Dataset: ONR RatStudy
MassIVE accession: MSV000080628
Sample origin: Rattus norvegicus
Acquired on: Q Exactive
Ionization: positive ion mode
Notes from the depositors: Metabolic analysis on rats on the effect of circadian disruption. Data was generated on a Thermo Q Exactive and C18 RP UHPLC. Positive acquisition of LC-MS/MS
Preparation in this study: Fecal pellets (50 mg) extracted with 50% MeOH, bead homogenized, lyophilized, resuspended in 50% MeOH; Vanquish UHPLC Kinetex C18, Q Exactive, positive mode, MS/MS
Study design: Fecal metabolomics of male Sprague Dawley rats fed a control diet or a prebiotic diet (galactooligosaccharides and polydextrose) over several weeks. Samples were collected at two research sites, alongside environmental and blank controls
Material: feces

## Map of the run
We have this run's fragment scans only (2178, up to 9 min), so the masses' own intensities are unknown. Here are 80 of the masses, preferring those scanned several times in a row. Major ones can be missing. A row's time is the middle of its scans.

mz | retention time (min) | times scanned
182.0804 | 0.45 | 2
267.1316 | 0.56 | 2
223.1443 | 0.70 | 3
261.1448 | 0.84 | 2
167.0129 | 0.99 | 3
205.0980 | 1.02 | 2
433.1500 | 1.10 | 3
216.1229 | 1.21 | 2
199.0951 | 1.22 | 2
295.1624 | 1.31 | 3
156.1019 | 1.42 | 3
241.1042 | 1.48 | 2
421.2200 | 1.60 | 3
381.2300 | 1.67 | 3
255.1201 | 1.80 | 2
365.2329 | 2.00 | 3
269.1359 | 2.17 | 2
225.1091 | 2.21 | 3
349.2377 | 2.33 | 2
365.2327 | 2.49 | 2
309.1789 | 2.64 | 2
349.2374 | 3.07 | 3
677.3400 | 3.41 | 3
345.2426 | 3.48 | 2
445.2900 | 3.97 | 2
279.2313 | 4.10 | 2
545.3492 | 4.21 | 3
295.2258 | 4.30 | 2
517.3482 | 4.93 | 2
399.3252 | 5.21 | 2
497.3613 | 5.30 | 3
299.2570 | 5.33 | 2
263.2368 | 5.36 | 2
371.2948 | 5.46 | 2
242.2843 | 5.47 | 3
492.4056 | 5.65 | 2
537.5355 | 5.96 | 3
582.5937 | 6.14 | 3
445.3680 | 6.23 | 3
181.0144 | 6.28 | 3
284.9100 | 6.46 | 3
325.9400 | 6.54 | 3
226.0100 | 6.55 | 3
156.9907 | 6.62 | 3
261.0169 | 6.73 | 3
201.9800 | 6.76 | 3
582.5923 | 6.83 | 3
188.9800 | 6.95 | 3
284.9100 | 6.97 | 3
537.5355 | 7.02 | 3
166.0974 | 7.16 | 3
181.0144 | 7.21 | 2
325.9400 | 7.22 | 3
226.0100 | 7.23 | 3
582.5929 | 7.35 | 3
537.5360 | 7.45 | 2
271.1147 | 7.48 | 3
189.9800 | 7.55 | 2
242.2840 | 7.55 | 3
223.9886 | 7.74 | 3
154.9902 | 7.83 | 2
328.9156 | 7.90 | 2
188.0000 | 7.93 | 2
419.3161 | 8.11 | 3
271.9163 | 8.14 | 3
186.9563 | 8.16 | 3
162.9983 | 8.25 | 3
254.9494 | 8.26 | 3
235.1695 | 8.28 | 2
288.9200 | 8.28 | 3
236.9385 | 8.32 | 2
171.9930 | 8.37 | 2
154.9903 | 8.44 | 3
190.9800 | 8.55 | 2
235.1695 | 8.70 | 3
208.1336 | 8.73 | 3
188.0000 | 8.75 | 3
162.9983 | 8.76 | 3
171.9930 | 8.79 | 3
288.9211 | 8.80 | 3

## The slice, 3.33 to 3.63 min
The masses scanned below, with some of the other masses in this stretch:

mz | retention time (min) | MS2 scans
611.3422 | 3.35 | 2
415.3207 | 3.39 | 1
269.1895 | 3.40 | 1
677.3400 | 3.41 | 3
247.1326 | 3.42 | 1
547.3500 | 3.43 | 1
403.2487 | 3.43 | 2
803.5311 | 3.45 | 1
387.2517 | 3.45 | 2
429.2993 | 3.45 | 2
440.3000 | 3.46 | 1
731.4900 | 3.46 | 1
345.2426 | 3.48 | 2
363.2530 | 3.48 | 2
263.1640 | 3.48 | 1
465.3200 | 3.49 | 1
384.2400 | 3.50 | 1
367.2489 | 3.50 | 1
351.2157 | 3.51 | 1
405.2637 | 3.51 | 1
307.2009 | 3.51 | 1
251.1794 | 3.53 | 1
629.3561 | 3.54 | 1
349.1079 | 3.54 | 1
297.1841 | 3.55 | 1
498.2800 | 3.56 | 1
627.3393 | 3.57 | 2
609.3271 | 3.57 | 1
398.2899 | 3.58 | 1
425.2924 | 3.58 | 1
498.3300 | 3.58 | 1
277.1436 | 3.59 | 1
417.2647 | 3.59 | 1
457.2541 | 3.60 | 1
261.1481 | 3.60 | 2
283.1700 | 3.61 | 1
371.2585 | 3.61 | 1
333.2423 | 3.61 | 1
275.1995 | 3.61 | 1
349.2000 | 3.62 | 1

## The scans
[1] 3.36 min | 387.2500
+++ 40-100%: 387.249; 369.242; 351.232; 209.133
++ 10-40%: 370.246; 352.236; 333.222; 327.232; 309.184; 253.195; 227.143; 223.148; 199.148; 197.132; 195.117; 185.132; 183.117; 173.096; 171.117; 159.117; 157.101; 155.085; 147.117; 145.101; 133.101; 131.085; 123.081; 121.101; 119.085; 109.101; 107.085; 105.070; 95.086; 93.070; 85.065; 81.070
Ion formula probably C22H36NaO4+. Confidence 0.66.
Peaks: 81.070 = C6H9+; 85.065 = C5H9O+; 93.070 = C7H9+; 95.086 = C7H11+; 105.070 = C8H9+; 107.085 = C8H11+; 109.101 = C8H13+; 119.085 = C9H11+; 123.081 = C8H11O+; 131.085 = C10H11+; 133.101 = C10H13+; 145.101 = C11H13+; 147.117 = C11H15+; 155.085 = C12H11+; 157.101 = C12H13+; 159.117 = C12H15+; 171.117 = C13H15+; 173.096 = C12H13O+; 183.117 = C14H15+; 185.132 = C14H17+; 195.117 = C15H15+; 197.132 = C15H17+; 199.148 = C15H19+; 209.133 = C16H17+; 253.195 = C19H25+; 369.242 = C22H34NaO3+; 387.249 = C22H36NaO4+ (precursor)

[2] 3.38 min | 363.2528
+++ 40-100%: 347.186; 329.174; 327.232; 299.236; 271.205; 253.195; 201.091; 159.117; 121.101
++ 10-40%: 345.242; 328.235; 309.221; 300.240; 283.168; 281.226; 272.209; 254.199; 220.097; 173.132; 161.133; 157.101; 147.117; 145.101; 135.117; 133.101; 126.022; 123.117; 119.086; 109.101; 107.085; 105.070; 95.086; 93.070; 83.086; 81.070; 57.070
Ion C22H35O4+, likely [M+H]+ of C22H34O4; structure open. Confidence 0.77.
Ranked candidates for C22H34O4 [M+H]+: CC(C(=O)O)C1CCC2C3CCC4CC(O)CCC4(C)C3C(=O)CC12C (20%); CC1CCC2C3CCC(C(C)C(=O)O)C3(C)CC(=O)C23CCCC(C1)O3 (7%); CC1C(=O)OC2CC3C4CCC5CC(O)C(O)CC5(C)C4CCC3(C)C21 (6%); none of these (67%)
Peaks: 57.070 = C4H9+; 81.070 = C6H9+; 83.086 = C6H11+; 93.070 = C7H9+; 95.086 = C7H11+; 105.070 = C8H9+; 107.085 = C8H11+; 109.101 = C8H13+; 119.086 = C9H11+; 123.117 = C9H15+; 133.101 = C10H13+; 135.117 = C10H15+; 145.101 = C11H13+; 147.117 = C11H15+; 157.101 = C12H13+; 159.117 = C12H15+; 161.133 = C12H17+; 173.132 = C13H17+; 253.195 = C19H25+; 271.205 = C19H27O+; 281.226 = C21H29+; 283.168 = C19H23O2+; 299.236 = C21H31O+; 309.221 = C22H29O+; 327.232 = C22H31O2+; 345.242 = C22H33O3+

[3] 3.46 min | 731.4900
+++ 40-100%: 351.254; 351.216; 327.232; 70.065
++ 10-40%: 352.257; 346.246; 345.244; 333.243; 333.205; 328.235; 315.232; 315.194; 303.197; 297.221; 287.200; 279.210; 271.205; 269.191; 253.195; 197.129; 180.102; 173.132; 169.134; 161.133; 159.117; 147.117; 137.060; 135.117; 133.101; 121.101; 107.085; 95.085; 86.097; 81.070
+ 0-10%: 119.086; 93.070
Fragments with one fitting formula: 173.132 C13H17+, 161.133 C12H17+, 159.117 C12H15+, 147.117 C11H15+, 135.117 C10H15+, 133.101 C10H13+, 119.086 C9H11+, 107.085 C8H11+, 95.085 C7H11+, 93.070 C7H9+, 86.097 C5H12N+, 81.070 C6H9+, 70.065 C4H8N+. Commonly read as 86.097 (leucine or isoleucine immonium), 70.065 (proline immonium), though other structures fit. No confident formula. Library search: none.

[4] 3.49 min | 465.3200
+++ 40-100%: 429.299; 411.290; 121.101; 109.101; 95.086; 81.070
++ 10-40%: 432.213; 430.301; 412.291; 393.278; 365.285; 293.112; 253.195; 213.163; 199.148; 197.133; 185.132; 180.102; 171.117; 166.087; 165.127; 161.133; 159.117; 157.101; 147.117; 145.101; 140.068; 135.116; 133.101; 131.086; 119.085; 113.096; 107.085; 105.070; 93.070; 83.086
Ion C27H45O6+, likely [M+H]+ of C27H44O6; structure open. Confidence 0.70.
Ranked candidates for C27H44O6 [M+H]+: Ecdysone, CC(C(O)CCC(C)(C)O)C1CCC2(O)C3=CC(=O)C4CC(O)C(O)CC4(C)C3CCC12C (11%); 2-Deoxy-20-hydroxyecdysone, CC(C)(O)CCC(O)C(C)(O)C1CCC2(O)C3=CC(=O)C4CC(O)CCC4(C)C3CCC12C (4%); none of these (85%)
Peaks: 81.070 = C6H9+; 83.086 = C6H11+; 93.070 = C7H9+; 95.086 = C7H11+; 105.070 = C8H9+; 107.085 = C8H11+; 109.101 = C8H13+; 113.096 = C7H13O+; 119.085 = C9H11+; 131.086 = C10H11+; 133.101 = C10H13+; 135.116 = C10H15+; 145.101 = C11H13+; 147.117 = C11H15+; 157.101 = C12H13+; 159.117 = C12H15+; 161.133 = C12H17+; 165.127 = C11H17O+; 171.117 = C13H15+; 185.132 = C14H17+; 197.133 = C15H17+; 199.148 = C15H19+; 213.163 = C16H21+; 253.195 = C19H25+; 365.285 = C26H37O+; 393.278 = C27H37O2+; 411.290 = C27H39O3+; 429.299 = C27H41O4+

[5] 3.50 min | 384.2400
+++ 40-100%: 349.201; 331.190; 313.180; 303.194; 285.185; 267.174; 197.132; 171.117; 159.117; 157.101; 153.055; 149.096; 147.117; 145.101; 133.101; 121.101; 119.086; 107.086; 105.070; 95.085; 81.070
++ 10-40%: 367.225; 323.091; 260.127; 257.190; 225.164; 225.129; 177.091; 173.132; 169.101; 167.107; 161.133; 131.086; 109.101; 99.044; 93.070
Ion C20H34NO6+, likely [M+NH4]+ of C20H30O6; structure open. Confidence 0.92.
Peaks: 81.070 = C6H9+; 93.070 = C7H9+; 95.085 = C7H11+; 99.044 = C5H7O2+; 105.070 = C8H9+; 107.086 = C8H11+; 109.101 = C8H13+; 119.086 = C9H11+; 131.086 = C10H11+; 133.101 = C10H13+; 145.101 = C11H13+; 147.117 = C11H15+; 149.096 = C10H13O+; 153.055 = C8H9O3+; 157.101 = C12H13+; 159.117 = C12H15+; 161.133 = C12H17+; 167.107 = C10H15O2+; 169.101 = C13H13+; 171.117 = C13H15+; 173.132 = C13H17+; 177.091 = C11H13O2+; 197.132 = C15H17+; 225.164 = C17H21+; 257.190 = C18H25O+; 267.174 = C19H23O+; 285.185 = C19H25O2+; 303.194 = C19H27O3+; 313.180 = C20H25O3+; 331.190 = C20H27O4+; 349.201 = C20H29O5+

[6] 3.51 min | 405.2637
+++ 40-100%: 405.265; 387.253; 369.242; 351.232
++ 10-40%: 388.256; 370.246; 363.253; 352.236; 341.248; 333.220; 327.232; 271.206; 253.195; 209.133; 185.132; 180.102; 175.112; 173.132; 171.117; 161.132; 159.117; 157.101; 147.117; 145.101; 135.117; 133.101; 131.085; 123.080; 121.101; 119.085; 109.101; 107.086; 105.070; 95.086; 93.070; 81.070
The ion is C24H37O5+. Confidence 1.00. Class: Steroids and steroid derivatives.
Peaks: 81.070 = C6H9+; 93.070 = C7H9+; 95.086 = C7H11+; 105.070 = C8H9+; 107.086 = C8H11+; 109.101 = C8H13+; 119.085 = C9H11+; 123.080 = C8H11O+; 131.085 = C10H11+; 133.101 = C10H13+; 135.117 = C10H15+; 145.101 = C11H13+; 147.117 = C11H15+; 157.101 = C12H13+; 159.117 = C12H15+; 161.132 = C12H17+; 171.117 = C13H15+; 173.132 = C13H17+; 175.112 = C12H15O+; 185.132 = C14H17+; 209.133 = C16H17+; 253.195 = C19H25+; 271.206 = C19H27O+; 327.232 = C22H31O2+; 333.220 = C24H29O+; 341.248 = C23H33O2+; 351.232 = C24H31O2+; 363.253 = C22H35O4+; 369.242 = C24H33O3+; 387.253 = C24H35O4+; 405.265 = C24H37O5+ (precursor)

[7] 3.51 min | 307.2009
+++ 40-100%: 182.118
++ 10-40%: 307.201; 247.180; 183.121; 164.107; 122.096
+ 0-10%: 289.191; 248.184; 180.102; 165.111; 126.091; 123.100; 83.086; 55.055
Ion formula probably C17H27N2O3+. Confidence 0.51.
Peaks: 83.086 = C6H11+; 122.096 = C8H12N+; 126.091 = C7H12NO+; 164.107 = C10H14NO+; 182.118 = C10H16NO2+; 247.180 = C15H23N2O+; 307.201 = C17H27N2O3+ (precursor)

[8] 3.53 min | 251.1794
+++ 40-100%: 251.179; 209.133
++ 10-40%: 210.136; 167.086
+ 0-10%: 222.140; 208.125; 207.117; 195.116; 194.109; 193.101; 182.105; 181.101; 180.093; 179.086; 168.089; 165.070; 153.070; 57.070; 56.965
The ion is C19H23+. Confidence 1.00.
Peaks: 167.086 = C13H11+; 181.101 = C14H13+; 209.133 = C16H17+; 251.179 = C19H23+ (precursor)

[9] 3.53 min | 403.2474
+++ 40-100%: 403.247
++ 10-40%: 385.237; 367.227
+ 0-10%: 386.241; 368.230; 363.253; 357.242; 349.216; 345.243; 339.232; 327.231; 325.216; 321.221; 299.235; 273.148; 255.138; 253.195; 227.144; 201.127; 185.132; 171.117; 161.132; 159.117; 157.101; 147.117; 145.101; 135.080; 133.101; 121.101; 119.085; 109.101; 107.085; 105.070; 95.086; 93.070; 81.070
The ion is C24H35O5+. Confidence 0.99.
Ranked candidates for C24H34O5 [M+H]+: CC(CCC(=O)O)C1CCC2C3CC(=O)C4CC(=O)CCC4(C)C3CC(=O)C12C (7%); Gamabufotalin, CC12CCC(O)CC1CCC1C2C(O)CC2(C)C(c3ccc(=O)oc3)CCC12O (6%); macrolactin F, CC1CCCC=CCCC(=O)CC(O)CC=CC=CC(O)CC=CC=CC(=O)O1 (5%); 1,3,7-Trioxo-5beta-cholan-24-oic Acid, CC(CCC(=O)O)C1CCC2C3C(=O)CC4CC(=O)CC(=O)C4(C)C3CCC12C (3%); none of these (79%)
Peaks: 81.070 = C6H9+; 93.070 = C7H9+; 95.086 = C7H11+; 105.070 = C8H9+; 107.085 = C8H11+; 109.101 = C8H13+; 119.085 = C9H11+; 133.101 = C10H13+; 135.080 = C9H11O+; 145.101 = C11H13+; 147.117 = C11H15+; 157.101 = C12H13+; 159.117 = C12H15+; 161.132 = C12H17+; 171.117 = C13H15+; 185.132 = C14H17+; 201.127 = C14H17O+; 227.144 = C16H19O+; 253.195 = C19H25+; 255.138 = C17H19O2+; 273.148 = C17H21O3+; 299.235 = C21H31O+; 321.221 = C23H29O+; 325.216 = C22H29O2+; 327.231 = C22H31O2+; 339.232 = C23H31O2+; 345.243 = C22H33O3+; 349.216 = C24H29O2+; 357.242 = C23H33O3+; 367.227 = C24H31O3+; 385.237 = C24H33O4+; 403.247 = C24H35O5+ (precursor)

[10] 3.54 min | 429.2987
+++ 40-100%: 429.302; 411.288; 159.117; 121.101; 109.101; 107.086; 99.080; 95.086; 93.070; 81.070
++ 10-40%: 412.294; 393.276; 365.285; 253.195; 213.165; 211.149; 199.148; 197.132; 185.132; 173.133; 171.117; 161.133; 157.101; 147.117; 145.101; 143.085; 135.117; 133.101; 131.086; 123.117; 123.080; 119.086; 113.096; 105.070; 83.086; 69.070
Comes out with scan 4, and together they fit one molecule, C27H44O6, as [M+H]+ there and [M+H-2H2O]+ here. That would make the ion C27H41O4+.
Peaks: 69.070 = C5H9+; 81.070 = C6H9+; 83.086 = C6H11+; 93.070 = C7H9+; 95.086 = C7H11+; 99.080 = C6H11O+; 105.070 = C8H9+; 107.086 = C8H11+; 109.101 = C8H13+; 113.096 = C7H13O+; 119.086 = C9H11+; 123.080 = C8H11O+; 123.117 = C9H15+; 131.086 = C10H11+; 133.101 = C10H13+; 135.117 = C10H15+; 143.085 = C11H11+; 145.101 = C11H13+; 147.117 = C11H15+; 157.101 = C12H13+; 159.117 = C12H15+; 161.133 = C12H17+; 171.117 = C13H15+; 173.133 = C13H17+; 185.132 = C14H17+; 197.132 = C15H17+; 199.148 = C15H19+; 211.149 = C16H19+; 213.165 = C16H21+; 253.195 = C19H25+; 365.285 = C26H37O+; 411.288 = C27H39O3+; 429.302 = C27H41O4+ (precursor)

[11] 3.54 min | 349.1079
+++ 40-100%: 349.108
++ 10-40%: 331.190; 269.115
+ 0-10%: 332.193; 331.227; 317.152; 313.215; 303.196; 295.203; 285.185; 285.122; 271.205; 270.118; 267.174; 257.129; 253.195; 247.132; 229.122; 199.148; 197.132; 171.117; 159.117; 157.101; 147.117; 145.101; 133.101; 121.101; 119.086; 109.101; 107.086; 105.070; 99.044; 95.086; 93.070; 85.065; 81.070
Ion C16H22NaO5S+, likely [M+Na]+ of C16H22O5S; structure open. Confidence 0.93.
Peaks: 81.070 = C6H9+; 85.065 = C5H9O+; 93.070 = C7H9+; 95.086 = C7H11+; 99.044 = C5H7O2+; 105.070 = C8H9+; 107.086 = C8H11+; 109.101 = C8H13+; 119.086 = C9H11+; 133.101 = C10H13+; 145.101 = C11H13+; 147.117 = C11H15+; 157.101 = C12H13+; 159.117 = C12H15+; 171.117 = C13H15+; 199.148 = C15H19+; 229.122 = C15H17O2+; 247.132 = C15H19O3+; 269.115 = C15H18NaO3+; 349.108 = C16H22NaO5S+ (precursor)

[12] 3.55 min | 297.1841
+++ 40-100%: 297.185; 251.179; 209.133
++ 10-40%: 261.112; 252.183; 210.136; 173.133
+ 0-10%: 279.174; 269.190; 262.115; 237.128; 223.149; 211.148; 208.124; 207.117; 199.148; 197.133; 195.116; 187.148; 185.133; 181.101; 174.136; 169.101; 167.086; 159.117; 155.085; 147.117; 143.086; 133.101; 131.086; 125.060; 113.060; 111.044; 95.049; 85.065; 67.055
The ion is C20H25O2+. Confidence 1.00.
Peaks: 111.044 = C6H7O2+; 113.060 = C6H9O2+; 125.060 = C7H9O2+; 143.086 = C11H11+; 147.117 = C11H15+; 167.086 = C13H11+; 169.101 = C13H13+; 173.133 = C13H17+; 181.101 = C14H13+; 187.148 = C14H19+; 197.133 = C15H17+; 209.133 = C16H17+; 237.128 = C17H17O+; 251.179 = C19H23+; 279.174 = C20H23O+; 297.185 = C20H25O2+ (precursor)

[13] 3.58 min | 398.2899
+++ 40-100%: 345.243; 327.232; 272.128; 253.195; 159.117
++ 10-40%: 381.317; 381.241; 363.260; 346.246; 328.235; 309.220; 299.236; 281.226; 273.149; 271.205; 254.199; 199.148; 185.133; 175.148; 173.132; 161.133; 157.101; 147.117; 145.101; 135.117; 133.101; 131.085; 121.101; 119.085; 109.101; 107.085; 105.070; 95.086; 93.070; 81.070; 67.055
Ion C22H40NO5+, likely [M+NH4]+ of C22H36O5; structure open. Confidence 0.96.
Ranked candidates for C22H36O5 [M+NH4]+: Dinorhyocholic acid, CC(C(=O)O)C1CCC2C3C(O)C(O)C4CC(O)CCC4(C)C3CCC12C (11%); Dinoravicholic acid, CC(C(=O)O)C1C(O)CC2C3C(O)CC4CC(O)CCC4(C)C3CCC21C (7%); CC(C(=O)O)C1CCC2C3CCC4CC(O)(O)CCC4(C)C3CC(O)C12C (4%); none of these (78%)
Peaks: 67.055 = C5H7+; 81.070 = C6H9+; 93.070 = C7H9+; 95.086 = C7H11+; 105.070 = C8H9+; 107.085 = C8H11+; 109.101 = C8H13+; 119.085 = C9H11+; 131.085 = C10H11+; 133.101 = C10H13+; 135.117 = C10H15+; 145.101 = C11H13+; 147.117 = C11H15+; 157.101 = C12H13+; 159.117 = C12H15+; 161.133 = C12H17+; 173.132 = C13H17+; 175.148 = C13H19+; 185.133 = C14H17+; 199.148 = C15H19+; 253.195 = C19H25+; 271.205 = C19H27O+; 281.226 = C21H29+; 299.236 = C21H31O+; 309.220 = C22H29O+; 327.232 = C22H31O2+; 345.243 = C22H33O3+

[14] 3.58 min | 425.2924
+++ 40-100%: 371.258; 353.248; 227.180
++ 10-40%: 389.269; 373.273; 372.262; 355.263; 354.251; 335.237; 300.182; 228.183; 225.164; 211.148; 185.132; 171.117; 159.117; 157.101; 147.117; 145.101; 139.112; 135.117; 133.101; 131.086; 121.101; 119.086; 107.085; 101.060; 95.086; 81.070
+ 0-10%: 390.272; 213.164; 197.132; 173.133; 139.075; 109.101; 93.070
Ion C24H41O6+, likely [M+H]+ of C24H40O6; structure open. Confidence 0.95.
Ranked candidates for C24H40O6 [M+H]+: CC(CCC(=O)O)C1CCC2C3C(O)C(O)C4CC(O)CCC4(C)C3CC(O)C12C (17%); CC(CCC(=O)O)C1(O)CCC2C3C(O)CC4CC(O)CCC4(C)C3CC(O)C21C (12%); CC(CCC(=O)O)C1C(O)CC2C3C(O)CC4CC(O)CCC4(C)C3CC(O)C21C (8%); 1beta-Hydroxycholic acid, CC(CCC(=O)O)C1CCC2C3C(O)CC4CC(O)CC(O)C4(C)C3CC(O)C12C (8%); none of these (55%)
Peaks: 81.070 = C6H9+; 93.070 = C7H9+; 95.086 = C7H11+; 101.060 = C5H9O2+; 107.085 = C8H11+; 109.101 = C8H13+; 119.086 = C9H11+; 131.086 = C10H11+; 133.101 = C10H13+; 135.117 = C10H15+; 139.075 = C8H11O2+; 139.112 = C9H15O+; 145.101 = C11H13+; 147.117 = C11H15+; 157.101 = C12H13+; 159.117 = C12H15+; 171.117 = C13H15+; 173.133 = C13H17+; 185.132 = C14H17+; 197.132 = C15H17+; 211.148 = C16H19+; 213.164 = C16H21+; 225.164 = C17H21+; 227.180 = C17H23+; 335.237 = C24H31O+; 353.248 = C24H33O2+; 371.258 = C24H35O3+; 389.269 = C24H37O4+

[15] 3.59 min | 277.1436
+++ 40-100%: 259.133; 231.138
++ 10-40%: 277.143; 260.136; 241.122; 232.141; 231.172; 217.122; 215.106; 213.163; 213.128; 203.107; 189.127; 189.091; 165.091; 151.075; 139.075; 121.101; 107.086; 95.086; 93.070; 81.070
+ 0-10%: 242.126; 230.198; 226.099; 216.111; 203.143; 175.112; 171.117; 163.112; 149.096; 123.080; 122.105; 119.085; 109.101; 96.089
The ion is C16H21O4+. Confidence 0.99.
Ranked candidates: CC1=C(C)C(=O)C(CCC2(C)CCC(=O)O2)=C(C)C1=O as [M+H]+ (17%); Tocopheronic acid, CC1=C(C)C(=O)C(CCC(C)(O)CCC(=O)O)=C(C)C1=O as [M+H-H2O]+ (11%); CC(=CCC1=C(C)C(=O)C(C)=C(C)C1=O)CCC(=O)O as [M+H]+ (9%); none of these (63%)
Peaks: 81.070 = C6H9+; 93.070 = C7H9+; 95.086 = C7H11+; 107.086 = C8H11+; 109.101 = C8H13+; 119.085 = C9H11+; 123.080 = C8H11O+; 139.075 = C8H11O2+; 149.096 = C10H13O+; 151.075 = C9H11O2+; 163.112 = C11H15O+; 165.091 = C10H13O2+; 171.117 = C13H15+; 175.112 = C12H15O+; 189.091 = C12H13O2+; 189.127 = C13H17O+; 203.107 = C13H15O2+; 203.143 = C14H19O+; 213.128 = C15H17O+; 215.106 = C14H15O2+; 217.122 = C14H17O2+; 231.138 = C15H19O2+; 241.122 = C16H17O2+; 259.133 = C16H19O3+; 277.143 = C16H21O4+ (precursor)

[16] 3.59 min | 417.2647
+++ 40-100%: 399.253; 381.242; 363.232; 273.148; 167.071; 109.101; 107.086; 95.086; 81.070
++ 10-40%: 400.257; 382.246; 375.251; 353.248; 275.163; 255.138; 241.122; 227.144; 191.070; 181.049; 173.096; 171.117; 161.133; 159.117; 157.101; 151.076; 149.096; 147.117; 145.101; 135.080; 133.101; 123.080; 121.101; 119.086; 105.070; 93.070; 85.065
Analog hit: Gitoxigenin | CC12CCC(O)CC1CCC1C2CCC2(C)C(C3=CC(=O)OC3)C(O)CC12O | [M+H-H2O]+ | delta +44.0262 | +C2H4O. Ion formula C25H37O5+. Treat the relationship as a lead only.
Peaks: 81.070 = C6H9+; 93.070 = C7H9+; 95.086 = C7H11+; 105.070 = C8H9+; 107.086 = C8H11+; 109.101 = C8H13+; 119.086 = C9H11+; 123.080 = C8H11O+; 133.101 = C10H13+; 135.080 = C9H11O+; 145.101 = C11H13+; 147.117 = C11H15+; 149.096 = C10H13O+; 157.101 = C12H13+; 159.117 = C12H15+; 161.133 = C12H17+; 171.117 = C13H15+; 173.096 = C12H13O+; 227.144 = C16H19O+; 353.248 = C24H33O2+; 363.232 = C25H31O2+; 381.242 = C25H33O3+; 399.253 = C25H35O4+

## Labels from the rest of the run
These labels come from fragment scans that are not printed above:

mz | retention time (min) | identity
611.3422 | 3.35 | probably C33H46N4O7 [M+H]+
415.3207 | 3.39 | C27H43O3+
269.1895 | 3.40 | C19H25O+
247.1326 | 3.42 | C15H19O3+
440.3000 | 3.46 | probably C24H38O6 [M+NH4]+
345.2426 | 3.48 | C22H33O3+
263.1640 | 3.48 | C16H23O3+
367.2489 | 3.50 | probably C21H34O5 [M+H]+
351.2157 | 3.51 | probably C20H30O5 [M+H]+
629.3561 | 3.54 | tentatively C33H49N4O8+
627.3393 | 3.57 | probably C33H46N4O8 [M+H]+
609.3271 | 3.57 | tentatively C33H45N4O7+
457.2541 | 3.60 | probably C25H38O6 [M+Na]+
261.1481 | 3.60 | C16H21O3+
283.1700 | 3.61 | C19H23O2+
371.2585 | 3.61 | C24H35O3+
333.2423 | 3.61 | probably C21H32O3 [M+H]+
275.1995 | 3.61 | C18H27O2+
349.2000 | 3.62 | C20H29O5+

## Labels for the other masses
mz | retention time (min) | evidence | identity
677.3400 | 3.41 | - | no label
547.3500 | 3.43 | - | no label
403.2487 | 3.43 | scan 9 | C24H35O5+
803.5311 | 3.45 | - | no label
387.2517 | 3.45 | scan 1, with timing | tentatively C22H36NaO4+, though it may just be [M+H-2H2O]+ of the molecule that gives 440.3000 (C24H38O6)
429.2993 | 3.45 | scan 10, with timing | probably [M+H-2H2O]+ of the molecule that gives 465.3200 (C27H44O6)
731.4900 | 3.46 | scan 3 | no label
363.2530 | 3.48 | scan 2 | probably C22H34O4 [M+H]+
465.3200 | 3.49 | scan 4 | probably C27H44O6 [M+H]+
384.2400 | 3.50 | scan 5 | probably C20H30O6 [M+NH4]+
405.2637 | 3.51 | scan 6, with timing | probably [M+H-H2O]+ of the molecule that gives 440.3000 (C24H38O6)
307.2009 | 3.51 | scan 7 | tentatively C17H27N2O3+
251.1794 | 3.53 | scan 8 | C19H23+
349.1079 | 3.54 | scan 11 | probably C16H22O5S [M+Na]+
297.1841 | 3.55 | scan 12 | C20H25O2+
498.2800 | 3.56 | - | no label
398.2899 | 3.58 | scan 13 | probably C22H36O5 [M+NH4]+
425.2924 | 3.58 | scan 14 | probably C24H40O6 [M+H]+
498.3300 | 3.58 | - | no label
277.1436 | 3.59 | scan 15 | C16H21O4+
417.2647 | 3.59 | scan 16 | C25H37O5+

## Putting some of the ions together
- At 3.46 min, 2 masses probably come from one molecule, C24H38O6: 440.3000 [M+NH4]+ and 405.2637 [M+H-H2O]+.
- At 3.49 min, 2 masses probably come from one molecule, C27H44O6: 465.3200 [M+H]+ and 429.2993 [M+H-2H2O]+.